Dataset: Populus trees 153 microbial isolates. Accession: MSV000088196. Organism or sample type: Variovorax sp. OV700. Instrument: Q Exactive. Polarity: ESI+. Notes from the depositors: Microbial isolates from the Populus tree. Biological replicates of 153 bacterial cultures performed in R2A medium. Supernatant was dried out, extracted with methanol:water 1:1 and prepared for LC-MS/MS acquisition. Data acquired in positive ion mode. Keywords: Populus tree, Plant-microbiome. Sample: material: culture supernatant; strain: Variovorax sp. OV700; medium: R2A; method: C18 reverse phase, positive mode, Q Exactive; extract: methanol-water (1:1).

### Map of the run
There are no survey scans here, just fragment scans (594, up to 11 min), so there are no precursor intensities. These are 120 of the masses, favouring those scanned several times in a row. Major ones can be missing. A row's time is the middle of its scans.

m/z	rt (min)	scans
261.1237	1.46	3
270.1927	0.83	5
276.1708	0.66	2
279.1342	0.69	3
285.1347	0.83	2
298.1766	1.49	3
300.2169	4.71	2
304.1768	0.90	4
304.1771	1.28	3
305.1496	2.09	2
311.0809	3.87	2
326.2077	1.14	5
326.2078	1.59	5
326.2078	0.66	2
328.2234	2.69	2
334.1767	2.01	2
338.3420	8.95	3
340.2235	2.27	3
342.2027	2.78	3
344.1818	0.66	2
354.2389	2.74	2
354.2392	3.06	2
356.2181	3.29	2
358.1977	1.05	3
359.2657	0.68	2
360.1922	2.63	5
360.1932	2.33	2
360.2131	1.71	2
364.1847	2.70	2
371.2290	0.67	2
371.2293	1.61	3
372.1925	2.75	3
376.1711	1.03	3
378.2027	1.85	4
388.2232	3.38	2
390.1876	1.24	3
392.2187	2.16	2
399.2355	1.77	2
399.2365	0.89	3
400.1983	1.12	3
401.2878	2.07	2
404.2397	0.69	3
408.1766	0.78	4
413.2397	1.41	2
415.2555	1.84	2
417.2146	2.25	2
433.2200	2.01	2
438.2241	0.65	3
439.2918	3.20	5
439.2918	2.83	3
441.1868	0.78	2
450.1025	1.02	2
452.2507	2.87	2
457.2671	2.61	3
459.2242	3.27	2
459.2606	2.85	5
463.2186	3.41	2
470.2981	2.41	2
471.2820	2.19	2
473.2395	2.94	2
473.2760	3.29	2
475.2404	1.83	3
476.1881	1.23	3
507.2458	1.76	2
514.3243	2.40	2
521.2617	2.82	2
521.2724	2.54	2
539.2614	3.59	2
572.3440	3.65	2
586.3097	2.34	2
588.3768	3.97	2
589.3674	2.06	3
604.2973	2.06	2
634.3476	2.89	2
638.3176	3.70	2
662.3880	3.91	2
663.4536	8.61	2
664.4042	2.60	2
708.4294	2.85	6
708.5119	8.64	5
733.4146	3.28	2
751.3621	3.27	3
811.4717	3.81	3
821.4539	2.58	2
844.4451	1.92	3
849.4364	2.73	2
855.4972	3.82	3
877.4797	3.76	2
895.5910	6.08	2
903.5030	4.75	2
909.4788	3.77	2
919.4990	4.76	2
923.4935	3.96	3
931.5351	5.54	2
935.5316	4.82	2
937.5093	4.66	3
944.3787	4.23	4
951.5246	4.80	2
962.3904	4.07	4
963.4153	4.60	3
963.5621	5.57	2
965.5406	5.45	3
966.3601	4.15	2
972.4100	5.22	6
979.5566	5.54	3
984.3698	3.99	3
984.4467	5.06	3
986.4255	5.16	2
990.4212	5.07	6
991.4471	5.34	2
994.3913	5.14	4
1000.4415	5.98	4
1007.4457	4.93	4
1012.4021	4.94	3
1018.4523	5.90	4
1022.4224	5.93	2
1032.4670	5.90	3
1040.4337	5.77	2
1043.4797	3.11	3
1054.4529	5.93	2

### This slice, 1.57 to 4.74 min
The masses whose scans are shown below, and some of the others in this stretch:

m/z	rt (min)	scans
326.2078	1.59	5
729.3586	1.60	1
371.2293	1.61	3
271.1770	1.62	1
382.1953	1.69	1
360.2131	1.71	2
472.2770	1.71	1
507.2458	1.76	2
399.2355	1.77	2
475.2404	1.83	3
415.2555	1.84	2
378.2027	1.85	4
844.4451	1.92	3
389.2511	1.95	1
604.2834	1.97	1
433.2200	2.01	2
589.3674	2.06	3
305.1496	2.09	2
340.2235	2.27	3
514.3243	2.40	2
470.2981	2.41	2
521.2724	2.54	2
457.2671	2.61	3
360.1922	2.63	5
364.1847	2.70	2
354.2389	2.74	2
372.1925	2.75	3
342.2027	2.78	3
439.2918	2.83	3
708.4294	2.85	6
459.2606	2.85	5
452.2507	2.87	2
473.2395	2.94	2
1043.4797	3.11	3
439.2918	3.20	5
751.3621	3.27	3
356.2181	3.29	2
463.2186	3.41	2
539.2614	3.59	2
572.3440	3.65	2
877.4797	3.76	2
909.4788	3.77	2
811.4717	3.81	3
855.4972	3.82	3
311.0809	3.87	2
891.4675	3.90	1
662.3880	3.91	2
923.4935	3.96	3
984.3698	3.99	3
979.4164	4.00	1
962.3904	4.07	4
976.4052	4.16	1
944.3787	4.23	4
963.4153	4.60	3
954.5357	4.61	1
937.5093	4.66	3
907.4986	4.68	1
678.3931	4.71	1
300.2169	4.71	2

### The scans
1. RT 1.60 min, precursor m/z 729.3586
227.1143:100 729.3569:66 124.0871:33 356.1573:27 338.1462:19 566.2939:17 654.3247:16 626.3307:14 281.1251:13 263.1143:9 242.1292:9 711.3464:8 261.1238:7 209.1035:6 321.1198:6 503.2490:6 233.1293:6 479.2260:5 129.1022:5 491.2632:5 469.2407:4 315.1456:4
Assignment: Likely formula C34H48N8O10 ([M+H]+, ion C34H49N8O10+). Confidence 0.98. Likely class: Polypeptides.
Assigned peaks: 124.0871 C6H10N3+; 129.1022 C6H13N2O+; 209.1035 C9H13N4O2+; 227.1143 C9H15N4O3+; 233.1293 C13H17N2O2+; 242.1292 C14H16N3O+; 261.1238 C14H17N2O3+; 263.1143 C12H15N4O3+; 315.1456 C16H19N4O3+; 356.1573 C14H22N5O6+; 469.2407 C20H33N6O7+; 566.2939 C25H40N7O8+; 626.3307 C31H44N7O7+; 654.3247 C32H44N7O8+ (loss of C2H5NO2); 711.3464 C34H47N8O9+ (loss of H2O); 729.3569 precursor

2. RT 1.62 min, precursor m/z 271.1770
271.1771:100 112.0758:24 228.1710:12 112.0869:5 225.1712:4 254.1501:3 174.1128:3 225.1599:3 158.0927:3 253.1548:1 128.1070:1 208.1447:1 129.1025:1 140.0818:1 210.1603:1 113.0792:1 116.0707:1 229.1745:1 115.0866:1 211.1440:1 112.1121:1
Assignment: Ion formula probably C12H23N4O3+. Confidence 0.59.
Assigned peaks: 112.0758 C6H10NO+; 112.0869 C5H10N3+; 128.1070 C7H14NO+; 158.0927 C6H12N3O2+; 174.1128 C8H16NO3+ (loss of C4H7N3); 208.1447 C11H18N3O+ (loss of CH5NO2); 225.1712 C11H21N4O+ (loss of CH2O2); 228.1710 C11H22N3O2+ (loss of HNCO); 254.1501 C12H20N3O3+ (loss of NH3); 271.1771 precursor

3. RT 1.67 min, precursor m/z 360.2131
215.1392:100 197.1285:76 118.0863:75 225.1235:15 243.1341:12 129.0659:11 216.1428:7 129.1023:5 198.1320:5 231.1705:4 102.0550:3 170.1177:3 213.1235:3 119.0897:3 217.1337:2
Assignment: Likely formula C16H29N3O6 ([M+H]+, ion C16H30N3O6+). Confidence 1.00.
Assigned peaks: 118.0863 C5H12NO2+; 129.0659 C5H9N2O2+; 129.1023 C6H13N2O+; 197.1285 C10H17N2O2+; 215.1392 C10H19N2O3+; 225.1235 C11H17N2O3+; 243.1341 C11H19N2O4+
Candidates for C16H29N3O6 [M+H]+, with the chance of each: Glu-Leu-Val, CC(C)CC(NC(=O)C(N)CCC(=O)O)C(=O)NC(C(=O)O)C(C)C, p=0.20; Glu-Ile-Val, CCC(C)C(NC(=O)C(N)CCC(=O)O)C(=O)NC(C(=O)O)C(C)C, p=0.07; something else, p=0.73

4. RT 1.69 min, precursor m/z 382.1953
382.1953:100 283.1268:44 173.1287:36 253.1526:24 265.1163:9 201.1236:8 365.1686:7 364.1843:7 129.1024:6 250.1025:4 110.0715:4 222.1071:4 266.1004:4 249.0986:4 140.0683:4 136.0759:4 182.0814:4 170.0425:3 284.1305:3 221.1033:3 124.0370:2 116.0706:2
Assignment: Elutes with scan 3, and together they fit one molecule, C16H29N3O6, as [M+H]+ there and [M+Na]+ here. The ion is then C16H29N3NaO6+.
Assigned peaks: 110.0715 C5H8N3+; 116.0706 C5H10NO2+; 124.0370 C4H7NNaO2+; 129.1024 C6H13N2O+; 136.0759 C8H10NO+; 140.0683 C5H11NNaO2+; 170.0425 C5H9NNaO4+; 173.1287 C8H17N2O2+; 182.0814 C9H12NO3+; 201.1236 C9H17N2O3+; 253.1526 C11H22N2NaO3+; 265.1163 C11H18N2NaO4+; 266.1004 C11H17NNaO5+; 283.1268 C11H20N2NaO5+ (loss of C5H9NO); 364.1843 C16H27N3NaO5+ (loss of H2O); 365.1686 C16H26N2NaO6+ (loss of NH3); 382.1953 precursor

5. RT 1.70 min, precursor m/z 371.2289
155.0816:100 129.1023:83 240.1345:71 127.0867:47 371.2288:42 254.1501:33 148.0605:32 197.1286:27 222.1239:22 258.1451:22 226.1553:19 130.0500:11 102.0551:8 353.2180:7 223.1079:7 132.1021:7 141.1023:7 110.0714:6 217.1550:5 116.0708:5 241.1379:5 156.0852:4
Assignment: Likely formula C17H30N4O5 ([M+H]+, ion C17H31N4O5+). Confidence 0.97.
Assigned peaks: 102.0551 C4H8NO2+; 110.0714 C5H8N3+; 116.0708 C5H10NO2+; 127.0867 C6H11N2O+; 129.1023 C6H13N2O+; 130.0500 C5H8NO3+; 132.1021 C6H14NO2+; 141.1023 C7H13N2O+; 148.0605 C5H10NO4+; 155.0816 C7H11N2O2+; 197.1286 C10H17N2O2+; 217.1550 C10H21N2O3+; 222.1239 C11H16N3O2+; 223.1079 C11H15N2O3+; 226.1553 C11H20N3O2+; 240.1345 C11H18N3O3+; 254.1501 C12H20N3O3+; 258.1451 C11H20N3O4+; 353.2180 C17H29N4O4+ (loss of H2O); 371.2288 precursor

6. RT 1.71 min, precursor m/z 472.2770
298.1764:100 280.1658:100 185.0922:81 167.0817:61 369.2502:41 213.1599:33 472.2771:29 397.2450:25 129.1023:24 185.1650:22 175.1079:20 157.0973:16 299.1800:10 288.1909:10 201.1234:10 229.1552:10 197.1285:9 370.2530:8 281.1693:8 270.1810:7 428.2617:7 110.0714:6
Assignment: Likely formula C21H37N5O7 ([M+H]+, ion C21H38N5O7+). Confidence 0.97.
Assigned peaks: 110.0714 C5H8N3+; 129.1023 C6H13N2O+; 157.0973 C7H13N2O2+; 167.0817 C8H11N2O2+; 175.1079 C7H15N2O3+; 185.0922 C8H13N2O3+; 185.1650 C10H21N2O+; 197.1285 C10H17N2O2+; 201.1234 C9H17N2O3+; 213.1599 C11H21N2O2+; 229.1552 C11H21N2O3+; 270.1810 C13H24N3O3+; 280.1658 C14H22N3O3+; 298.1764 C14H24N3O4+; 369.2502 C18H33N4O4+; 397.2450 C19H33N4O5+ (loss of C2H5NO2); 472.2771 precursor

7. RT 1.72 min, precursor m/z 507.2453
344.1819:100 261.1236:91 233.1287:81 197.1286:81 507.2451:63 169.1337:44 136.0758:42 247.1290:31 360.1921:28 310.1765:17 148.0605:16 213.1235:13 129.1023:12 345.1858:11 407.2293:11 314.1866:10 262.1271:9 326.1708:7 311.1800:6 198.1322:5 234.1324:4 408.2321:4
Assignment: Likely formula C24H34N4O8 ([M+H]+, ion C24H35N4O8+). Confidence 1.00.
Assigned peaks: 129.1023 C6H13N2O+; 136.0758 C8H10NO+; 148.0605 C5H10NO4+; 169.1337 C9H17N2O+; 197.1286 C10H17N2O2+; 213.1235 C10H17N2O3+; 233.1287 C13H17N2O2+; 247.1290 C10H19N2O5+; 261.1236 C14H17N2O3+; 310.1765 C15H24N3O4+; 314.1866 C18H24N3O2+; 326.1708 C15H24N3O5+; 344.1819 C15H26N3O6+; 360.1921 C19H26N3O4+; 407.2293 C20H31N4O5+; 507.2451 precursor
Candidates for C24H34N4O8 [M+H]+, with the chance of each: CC(C)C(NC(=O)C1CCCN1C(=O)C(N)Cc1ccc(O)cc1)C(=O)NC(CCC(=O)O)C(=O)O (in silico), p=0.16; something else, p=0.84

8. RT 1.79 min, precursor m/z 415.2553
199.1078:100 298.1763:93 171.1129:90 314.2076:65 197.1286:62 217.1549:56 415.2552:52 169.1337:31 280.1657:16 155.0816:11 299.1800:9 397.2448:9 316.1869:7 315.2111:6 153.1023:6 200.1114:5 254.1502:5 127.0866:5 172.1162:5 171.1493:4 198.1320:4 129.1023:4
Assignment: Likely formula C19H34N4O6 ([M+H]+, ion C19H35N4O6+). Confidence 1.00. Likely class: Polypeptides.
Assigned peaks: 127.0866 C6H11N2O+; 153.1023 C8H13N2O+; 155.0816 C7H11N2O2+; 169.1337 C9H17N2O+; 171.1129 C8H15N2O2+; 171.1493 C9H19N2O+; 197.1286 C10H17N2O2+; 199.1078 C9H15N2O3+; 217.1549 C10H21N2O3+; 254.1502 C12H20N3O3+; 280.1657 C14H22N3O3+; 298.1763 C14H24N3O4+; 314.2076 C15H28N3O4+; 316.1869 C14H26N3O5+ (loss of C5H9NO); 397.2448 C19H33N4O5+ (loss of H2O); 415.2552 precursor
Candidates for C19H34N4O6 [M+H]+, with the chance of each: CC(C)C(NC(=O)C(NC(=O)C1CCCN1C(=O)C(N)C(C)O)C(C)C)C(=O)O (in silico), p=0.18; something else, p=0.82

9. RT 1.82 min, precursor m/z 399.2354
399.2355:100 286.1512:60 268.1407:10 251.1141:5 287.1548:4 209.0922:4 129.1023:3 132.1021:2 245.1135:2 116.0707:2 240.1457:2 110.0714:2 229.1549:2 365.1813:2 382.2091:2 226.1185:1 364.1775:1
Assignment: Likely formula C17H30N6O5 ([M+H]+, ion C17H31N6O5+). Confidence 0.97.
Assigned peaks: 129.1023 C6H13N2O+; 209.0922 C10H13N2O3+; 251.1141 C11H15N4O3+; 268.1407 C11H18N5O3+; 286.1512 C11H20N5O4+; 399.2355 precursor

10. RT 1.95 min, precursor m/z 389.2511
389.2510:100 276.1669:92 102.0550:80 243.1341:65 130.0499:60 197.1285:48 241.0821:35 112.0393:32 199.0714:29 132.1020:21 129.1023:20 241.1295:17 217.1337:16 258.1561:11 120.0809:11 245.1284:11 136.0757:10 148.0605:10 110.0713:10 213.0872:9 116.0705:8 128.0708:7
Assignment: Ion formula probably C16H33N6O5+. Confidence 0.76.
Assigned peaks: 102.0550 C4H8NO2+; 110.0713 C5H8N3+; 112.0393 C5H6NO2+; 116.0705 C5H10NO2+; 120.0809 C8H10N+; 128.0708 C6H10NO2+; 129.1023 C6H13N2O+; 130.0499 C5H8NO3+; 132.1020 C6H14NO2+; 136.0757 C8H10NO+; 148.0605 C5H10NO4+; 197.1285 C10H17N2O2+; 199.0714 C8H11N2O4+; 213.0872 C9H13N2O4+; 217.1337 C13H17N2O+; 241.1295 C10H17N4O3+; 243.1341 C11H19N2O4+; 245.1284 C14H17N2O2+; 258.1561 C10H20N5O3+; 276.1669 C10H22N5O4+; 389.2510 precursor

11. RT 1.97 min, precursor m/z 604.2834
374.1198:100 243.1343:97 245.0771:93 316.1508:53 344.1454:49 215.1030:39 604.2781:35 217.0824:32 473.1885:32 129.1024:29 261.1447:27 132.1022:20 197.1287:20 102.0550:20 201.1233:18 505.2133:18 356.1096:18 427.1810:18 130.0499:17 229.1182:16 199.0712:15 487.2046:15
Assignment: Likely formula C25H41N5O12 ([M+H]+, ion C25H42N5O12+). Confidence 0.99. Likely class: Carboxylic acids and derivatives.
Assigned peaks: 102.0550 C4H8NO2+; 129.1024 C6H13N2O+; 130.0499 C5H8NO3+; 132.1022 C6H14NO2+; 197.1287 C10H17N2O2+; 199.0712 C8H11N2O4+; 201.1233 C9H17N2O3+; 215.1030 C9H15N2O4+; 217.0824 C8H13N2O5+; 229.1182 C10H17N2O4+; 243.1343 C11H19N2O4+; 245.0771 C9H13N2O6+; 261.1447 C11H21N2O5+; 316.1508 C13H22N3O6+; 344.1454 C14H22N3O7+; 356.1096 C14H18N3O8+; 374.1198 C14H20N3O9+; 473.1885 C19H29N4O10+; 487.2046 C20H31N4O10+; 505.2133 C20H33N4O11+ (loss of C5H9NO); 604.2781 precursor

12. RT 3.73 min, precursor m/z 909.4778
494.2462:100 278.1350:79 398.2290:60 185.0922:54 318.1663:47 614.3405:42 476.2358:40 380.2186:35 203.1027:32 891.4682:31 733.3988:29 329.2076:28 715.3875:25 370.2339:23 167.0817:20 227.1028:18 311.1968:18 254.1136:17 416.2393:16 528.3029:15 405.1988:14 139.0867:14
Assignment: Neutral losses: H2O to 891.4682. Small ions: 167.0817 C8H11N2O2+, 139.0867 C7H11N2O+.

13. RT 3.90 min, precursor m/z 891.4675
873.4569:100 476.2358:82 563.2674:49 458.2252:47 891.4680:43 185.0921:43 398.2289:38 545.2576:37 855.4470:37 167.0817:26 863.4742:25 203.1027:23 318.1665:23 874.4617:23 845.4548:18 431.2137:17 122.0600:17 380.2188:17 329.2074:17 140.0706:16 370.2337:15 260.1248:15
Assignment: Neutral losses: H2O to 873.4569, CO to 863.4742, 2 H2O to 855.4470. Small ions: 167.0817 C8H11N2O2+, 140.0706 C7H10NO2+, 122.0600 C7H8NO+.

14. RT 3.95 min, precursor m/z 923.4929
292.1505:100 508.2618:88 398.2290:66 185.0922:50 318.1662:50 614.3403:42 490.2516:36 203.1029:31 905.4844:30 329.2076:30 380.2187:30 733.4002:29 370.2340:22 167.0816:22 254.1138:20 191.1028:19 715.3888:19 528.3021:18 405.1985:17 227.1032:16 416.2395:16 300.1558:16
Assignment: Neutral losses: H2O to 905.4844. Small ions: 167.0816 C8H11N2O2+.

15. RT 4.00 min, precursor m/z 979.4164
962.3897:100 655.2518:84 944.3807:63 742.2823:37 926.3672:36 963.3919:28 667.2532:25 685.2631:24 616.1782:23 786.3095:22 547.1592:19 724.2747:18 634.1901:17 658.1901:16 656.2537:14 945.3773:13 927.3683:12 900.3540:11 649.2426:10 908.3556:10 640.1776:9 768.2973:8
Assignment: Neutral losses: NH3 to 962.3897, H2O + NH3 to 944.3807.

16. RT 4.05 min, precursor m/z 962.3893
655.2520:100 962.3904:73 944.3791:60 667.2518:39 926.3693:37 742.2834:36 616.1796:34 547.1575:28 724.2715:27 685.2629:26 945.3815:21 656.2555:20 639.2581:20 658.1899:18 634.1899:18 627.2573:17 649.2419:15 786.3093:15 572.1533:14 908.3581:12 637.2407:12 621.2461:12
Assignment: Neutral losses: H2O to 944.3791, 2 H2O to 926.3693, 3 H2O to 908.3581.

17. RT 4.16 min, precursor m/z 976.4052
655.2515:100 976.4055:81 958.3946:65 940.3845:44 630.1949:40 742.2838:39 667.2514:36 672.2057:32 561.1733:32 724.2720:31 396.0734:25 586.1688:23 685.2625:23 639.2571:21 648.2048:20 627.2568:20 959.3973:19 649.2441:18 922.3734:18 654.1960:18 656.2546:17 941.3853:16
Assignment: Neutral losses: H2O to 958.3946, 2 H2O to 940.3845, 3 H2O to 922.3734.

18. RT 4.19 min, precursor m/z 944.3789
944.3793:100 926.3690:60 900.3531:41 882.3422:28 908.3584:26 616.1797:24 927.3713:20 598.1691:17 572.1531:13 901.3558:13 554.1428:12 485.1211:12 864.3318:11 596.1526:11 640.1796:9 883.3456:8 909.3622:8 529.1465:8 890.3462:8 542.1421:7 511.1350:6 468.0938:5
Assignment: Neutral losses: H2O to 926.3690, 2 H2O to 908.3584, 3 H2O to 890.3462.

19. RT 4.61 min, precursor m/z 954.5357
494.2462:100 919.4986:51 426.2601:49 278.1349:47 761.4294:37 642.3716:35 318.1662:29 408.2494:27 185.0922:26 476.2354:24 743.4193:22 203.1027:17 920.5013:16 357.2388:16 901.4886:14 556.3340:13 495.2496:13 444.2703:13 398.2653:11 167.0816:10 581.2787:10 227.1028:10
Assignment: Ion formula probably C40H76N9O17+. This ion alone may not settle the call. Confidence 0.82.
Assigned peaks: 167.0816 C8H11N2O2+; 185.0922 C8H13N2O3+; 203.1027 C8H15N2O4+; 227.1028 C10H15N2O4+; 278.1349 C10H20N3O6+; 318.1662 C13H24N3O6+; 901.4886 C40H69N8O15+ (loss of 2 H2O + NH3); 919.4986 C40H71N8O16+ (loss of H2O + NH3)

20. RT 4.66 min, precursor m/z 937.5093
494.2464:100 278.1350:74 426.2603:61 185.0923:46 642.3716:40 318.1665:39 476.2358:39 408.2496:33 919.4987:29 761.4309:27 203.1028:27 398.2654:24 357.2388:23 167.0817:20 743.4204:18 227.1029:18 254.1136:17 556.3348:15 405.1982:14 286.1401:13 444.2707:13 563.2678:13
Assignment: Likely formula C40H72N8O17 ([M+H]+, ion C40H73N8O17+). Confidence 0.88.
Assigned peaks: 167.0817 C8H11N2O2+; 185.0923 C8H13N2O3+; 203.1028 C8H15N2O4+; 227.1029 C10H15N2O4+; 254.1136 C11H16N3O4+; 278.1350 C10H20N3O6+; 286.1401 C12H20N3O5+; 919.4987 C40H71N8O16+ (loss of H2O)

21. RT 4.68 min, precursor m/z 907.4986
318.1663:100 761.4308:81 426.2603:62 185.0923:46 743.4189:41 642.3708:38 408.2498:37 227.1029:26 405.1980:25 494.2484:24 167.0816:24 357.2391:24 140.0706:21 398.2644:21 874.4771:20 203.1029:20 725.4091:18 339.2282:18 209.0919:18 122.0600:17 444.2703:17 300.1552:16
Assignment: Small ions: 167.0816 C8H11N2O2+, 140.0706 C7H10NO2+, 122.0600 C7H8NO+.

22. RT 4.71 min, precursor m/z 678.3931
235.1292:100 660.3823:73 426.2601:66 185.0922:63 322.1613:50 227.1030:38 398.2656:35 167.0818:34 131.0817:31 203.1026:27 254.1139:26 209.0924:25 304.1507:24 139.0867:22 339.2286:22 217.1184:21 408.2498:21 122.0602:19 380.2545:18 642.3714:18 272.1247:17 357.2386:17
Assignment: Tentative formulas, best first: C33H57N3NaO10+ 0.69; C31H52N9O8+ 0.13. The first would be C33H57N3O10 as [M+Na]+. If C33H57N3NaO10+: assigned ions: 660.3823 C33H55N3NaO9+, 426.2601 C21H36N3O6+, 380.2545 C20H34N3O4+, 357.2386 C18H33N2O5+, 322.1613 C12H24N3O7+, 304.1507 C12H22N3O6+, 272.1247 C11H18N3O5+, 254.1139 C11H16N3O4+, 235.1292 C9H19N2O5+, 227.1030 C10H15N2O4+, 217.1184 C9H17N2O4+, 209.0924 C10H13N2O3+, 203.1026 C8H15N2O4+, 185.0922 C8H13N2O3+, 167.0818 C8H11N2O2+, 139.0867 C7H11N2O+, 131.0817 C5H11N2O2+, 122.0602 C7H8NO+. Neutral losses: H2O to 660.3823, 2 H2O to 642.3714.

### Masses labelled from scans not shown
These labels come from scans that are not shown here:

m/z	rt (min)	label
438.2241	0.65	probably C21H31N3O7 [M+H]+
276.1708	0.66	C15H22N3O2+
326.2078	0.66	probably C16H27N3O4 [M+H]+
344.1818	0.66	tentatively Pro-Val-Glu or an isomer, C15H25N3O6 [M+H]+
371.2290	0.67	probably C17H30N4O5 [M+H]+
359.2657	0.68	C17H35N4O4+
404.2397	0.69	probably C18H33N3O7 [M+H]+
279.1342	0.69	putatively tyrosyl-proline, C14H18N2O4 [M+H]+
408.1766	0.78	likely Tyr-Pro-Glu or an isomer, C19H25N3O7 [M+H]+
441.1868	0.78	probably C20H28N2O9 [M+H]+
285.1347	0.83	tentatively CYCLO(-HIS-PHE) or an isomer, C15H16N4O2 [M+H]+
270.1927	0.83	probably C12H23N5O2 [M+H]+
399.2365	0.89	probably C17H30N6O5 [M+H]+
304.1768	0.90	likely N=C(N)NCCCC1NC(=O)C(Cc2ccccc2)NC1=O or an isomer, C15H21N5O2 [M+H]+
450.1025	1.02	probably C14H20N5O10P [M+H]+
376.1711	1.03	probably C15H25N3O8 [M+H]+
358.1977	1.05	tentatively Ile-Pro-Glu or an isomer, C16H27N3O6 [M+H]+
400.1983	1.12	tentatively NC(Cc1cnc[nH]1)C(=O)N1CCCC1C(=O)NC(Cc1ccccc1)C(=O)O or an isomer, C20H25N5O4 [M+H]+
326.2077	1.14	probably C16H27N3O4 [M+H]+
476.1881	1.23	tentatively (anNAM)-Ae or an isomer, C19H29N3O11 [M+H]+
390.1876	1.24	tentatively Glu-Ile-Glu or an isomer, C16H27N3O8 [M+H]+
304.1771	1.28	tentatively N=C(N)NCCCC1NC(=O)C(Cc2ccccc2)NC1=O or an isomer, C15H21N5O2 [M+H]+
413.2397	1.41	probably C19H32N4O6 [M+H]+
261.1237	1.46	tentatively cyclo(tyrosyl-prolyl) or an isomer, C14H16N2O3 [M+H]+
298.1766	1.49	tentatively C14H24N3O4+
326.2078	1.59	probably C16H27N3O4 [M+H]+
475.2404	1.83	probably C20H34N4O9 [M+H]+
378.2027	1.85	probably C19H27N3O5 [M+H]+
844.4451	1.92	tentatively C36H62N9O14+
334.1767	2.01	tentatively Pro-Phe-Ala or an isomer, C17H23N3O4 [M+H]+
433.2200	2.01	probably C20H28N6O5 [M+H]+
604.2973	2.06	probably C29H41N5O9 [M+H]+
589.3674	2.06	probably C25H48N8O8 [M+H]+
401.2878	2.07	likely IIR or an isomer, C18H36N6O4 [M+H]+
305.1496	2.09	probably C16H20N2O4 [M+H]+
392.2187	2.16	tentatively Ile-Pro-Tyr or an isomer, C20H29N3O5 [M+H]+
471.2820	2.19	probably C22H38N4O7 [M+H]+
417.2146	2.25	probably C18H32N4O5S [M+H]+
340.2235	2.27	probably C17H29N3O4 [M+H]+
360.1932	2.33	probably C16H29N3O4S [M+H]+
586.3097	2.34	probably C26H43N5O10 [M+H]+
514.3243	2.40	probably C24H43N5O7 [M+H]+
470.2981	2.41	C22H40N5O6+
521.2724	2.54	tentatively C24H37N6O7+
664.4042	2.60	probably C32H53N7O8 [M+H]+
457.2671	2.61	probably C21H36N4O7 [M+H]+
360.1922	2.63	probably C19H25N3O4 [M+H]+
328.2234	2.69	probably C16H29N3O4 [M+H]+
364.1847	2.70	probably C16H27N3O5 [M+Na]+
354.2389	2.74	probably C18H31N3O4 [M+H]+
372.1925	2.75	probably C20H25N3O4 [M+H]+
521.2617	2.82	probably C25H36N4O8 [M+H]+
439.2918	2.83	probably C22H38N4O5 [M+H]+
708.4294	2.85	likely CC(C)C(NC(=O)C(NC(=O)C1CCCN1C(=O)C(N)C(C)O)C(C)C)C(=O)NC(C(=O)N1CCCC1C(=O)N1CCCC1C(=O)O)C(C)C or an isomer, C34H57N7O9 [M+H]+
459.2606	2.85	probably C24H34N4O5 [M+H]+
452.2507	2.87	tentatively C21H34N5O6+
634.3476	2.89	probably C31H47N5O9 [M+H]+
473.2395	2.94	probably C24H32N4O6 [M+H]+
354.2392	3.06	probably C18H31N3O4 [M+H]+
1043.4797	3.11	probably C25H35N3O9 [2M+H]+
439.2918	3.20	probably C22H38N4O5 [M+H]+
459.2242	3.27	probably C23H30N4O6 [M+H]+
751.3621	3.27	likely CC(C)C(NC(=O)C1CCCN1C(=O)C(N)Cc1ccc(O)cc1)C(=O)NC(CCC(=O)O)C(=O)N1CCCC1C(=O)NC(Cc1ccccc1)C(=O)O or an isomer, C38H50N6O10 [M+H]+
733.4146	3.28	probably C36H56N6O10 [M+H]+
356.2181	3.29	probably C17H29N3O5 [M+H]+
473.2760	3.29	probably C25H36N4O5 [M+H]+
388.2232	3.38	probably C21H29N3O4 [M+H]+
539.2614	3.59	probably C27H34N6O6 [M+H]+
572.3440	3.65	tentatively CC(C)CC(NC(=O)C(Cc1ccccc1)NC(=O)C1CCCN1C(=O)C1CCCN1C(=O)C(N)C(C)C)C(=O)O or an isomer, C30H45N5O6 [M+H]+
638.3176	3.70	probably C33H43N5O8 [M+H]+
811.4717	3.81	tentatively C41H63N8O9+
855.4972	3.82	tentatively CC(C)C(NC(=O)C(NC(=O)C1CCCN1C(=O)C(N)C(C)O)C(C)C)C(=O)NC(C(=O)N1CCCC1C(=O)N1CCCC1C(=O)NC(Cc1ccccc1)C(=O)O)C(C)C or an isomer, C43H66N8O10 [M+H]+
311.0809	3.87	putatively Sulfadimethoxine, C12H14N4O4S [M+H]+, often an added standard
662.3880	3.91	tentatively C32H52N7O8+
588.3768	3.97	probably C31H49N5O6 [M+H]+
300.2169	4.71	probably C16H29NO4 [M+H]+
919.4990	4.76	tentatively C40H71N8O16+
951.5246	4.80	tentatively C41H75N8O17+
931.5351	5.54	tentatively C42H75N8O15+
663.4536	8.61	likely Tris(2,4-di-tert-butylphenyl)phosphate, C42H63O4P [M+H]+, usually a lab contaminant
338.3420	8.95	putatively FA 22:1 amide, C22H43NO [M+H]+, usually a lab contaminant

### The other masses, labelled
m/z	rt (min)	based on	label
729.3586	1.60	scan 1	probably C34H48N8O10 [M+H]+
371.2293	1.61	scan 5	probably C17H30N4O5 [M+H]+
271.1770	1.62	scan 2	tentatively C12H23N4O3+
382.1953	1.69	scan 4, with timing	probably [M+Na]+ of the molecule that gives 360.2131 (C16H29N3O6)
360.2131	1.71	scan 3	probably C16H29N3O6 [M+H]+
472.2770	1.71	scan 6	probably C21H37N5O7 [M+H]+
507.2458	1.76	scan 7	probably C24H34N4O8 [M+H]+
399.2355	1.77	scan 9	probably C17H30N6O5 [M+H]+
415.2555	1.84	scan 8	probably C19H34N4O6 [M+H]+
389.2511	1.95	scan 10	tentatively C16H33N6O5+
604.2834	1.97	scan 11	probably C25H41N5O12 [M+H]+
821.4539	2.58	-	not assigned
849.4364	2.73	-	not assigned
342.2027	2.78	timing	probably [M+H]+ of the molecule that gives 364.1847 (C16H27N3O5)
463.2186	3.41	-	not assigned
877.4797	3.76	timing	probably [M+Na]+ of the molecule that gives 855.4972 (C43H66N8O10)
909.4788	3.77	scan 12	not assigned
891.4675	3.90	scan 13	not assigned
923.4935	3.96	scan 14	not assigned
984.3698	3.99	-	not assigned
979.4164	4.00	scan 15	not assigned
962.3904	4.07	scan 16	not assigned
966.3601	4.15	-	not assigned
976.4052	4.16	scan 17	not assigned
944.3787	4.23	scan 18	not assigned
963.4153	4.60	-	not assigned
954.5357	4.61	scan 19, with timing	probably [M+NH4]+ of the molecule that gives 937.5093 (C40H72N8O17)
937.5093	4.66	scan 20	probably C40H72N8O17 [M+H]+
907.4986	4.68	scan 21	not assigned
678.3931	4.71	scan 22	not assigned
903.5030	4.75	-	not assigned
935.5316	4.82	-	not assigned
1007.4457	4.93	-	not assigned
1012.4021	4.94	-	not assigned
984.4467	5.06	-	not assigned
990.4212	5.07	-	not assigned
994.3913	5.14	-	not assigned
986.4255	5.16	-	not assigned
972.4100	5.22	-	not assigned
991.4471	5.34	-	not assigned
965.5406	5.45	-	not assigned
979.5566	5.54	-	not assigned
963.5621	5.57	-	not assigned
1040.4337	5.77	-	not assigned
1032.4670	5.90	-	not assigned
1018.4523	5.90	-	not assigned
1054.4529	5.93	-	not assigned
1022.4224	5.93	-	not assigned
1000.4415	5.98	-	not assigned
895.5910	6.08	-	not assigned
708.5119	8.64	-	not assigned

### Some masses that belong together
- At 1.71 min, 2 masses probably come from one molecule, C16H29N3O6: 360.2131 [M+H]+ and 382.1953 [M+Na]+.
- At 2.70 min, 2 masses probably come from one molecule, C16H27N3O5: 364.1847 [M+Na]+ and 342.2027 [M+H]+.
- At 3.82 min, 2 masses probably come from one molecule, tentatively CC(C)C(NC(=O)C(NC(=O)C1CCCN1C(=O)C(N)C(C)O)C(C)C)C(=O)NC(C(=O)N1CCCC1C(=O)N1CCCC1C(=O)NC(Cc1ccccc1)C(=O)O)C(C)C or an isomer (C43H66N8O10): 855.4972 [M+H]+ and 877.4797 [M+Na]+.
- At 4.66 min, 2 masses probably come from one molecule, C40H72N8O17: 937.5093 [M+H]+ and 954.5357 [M+NH4]+.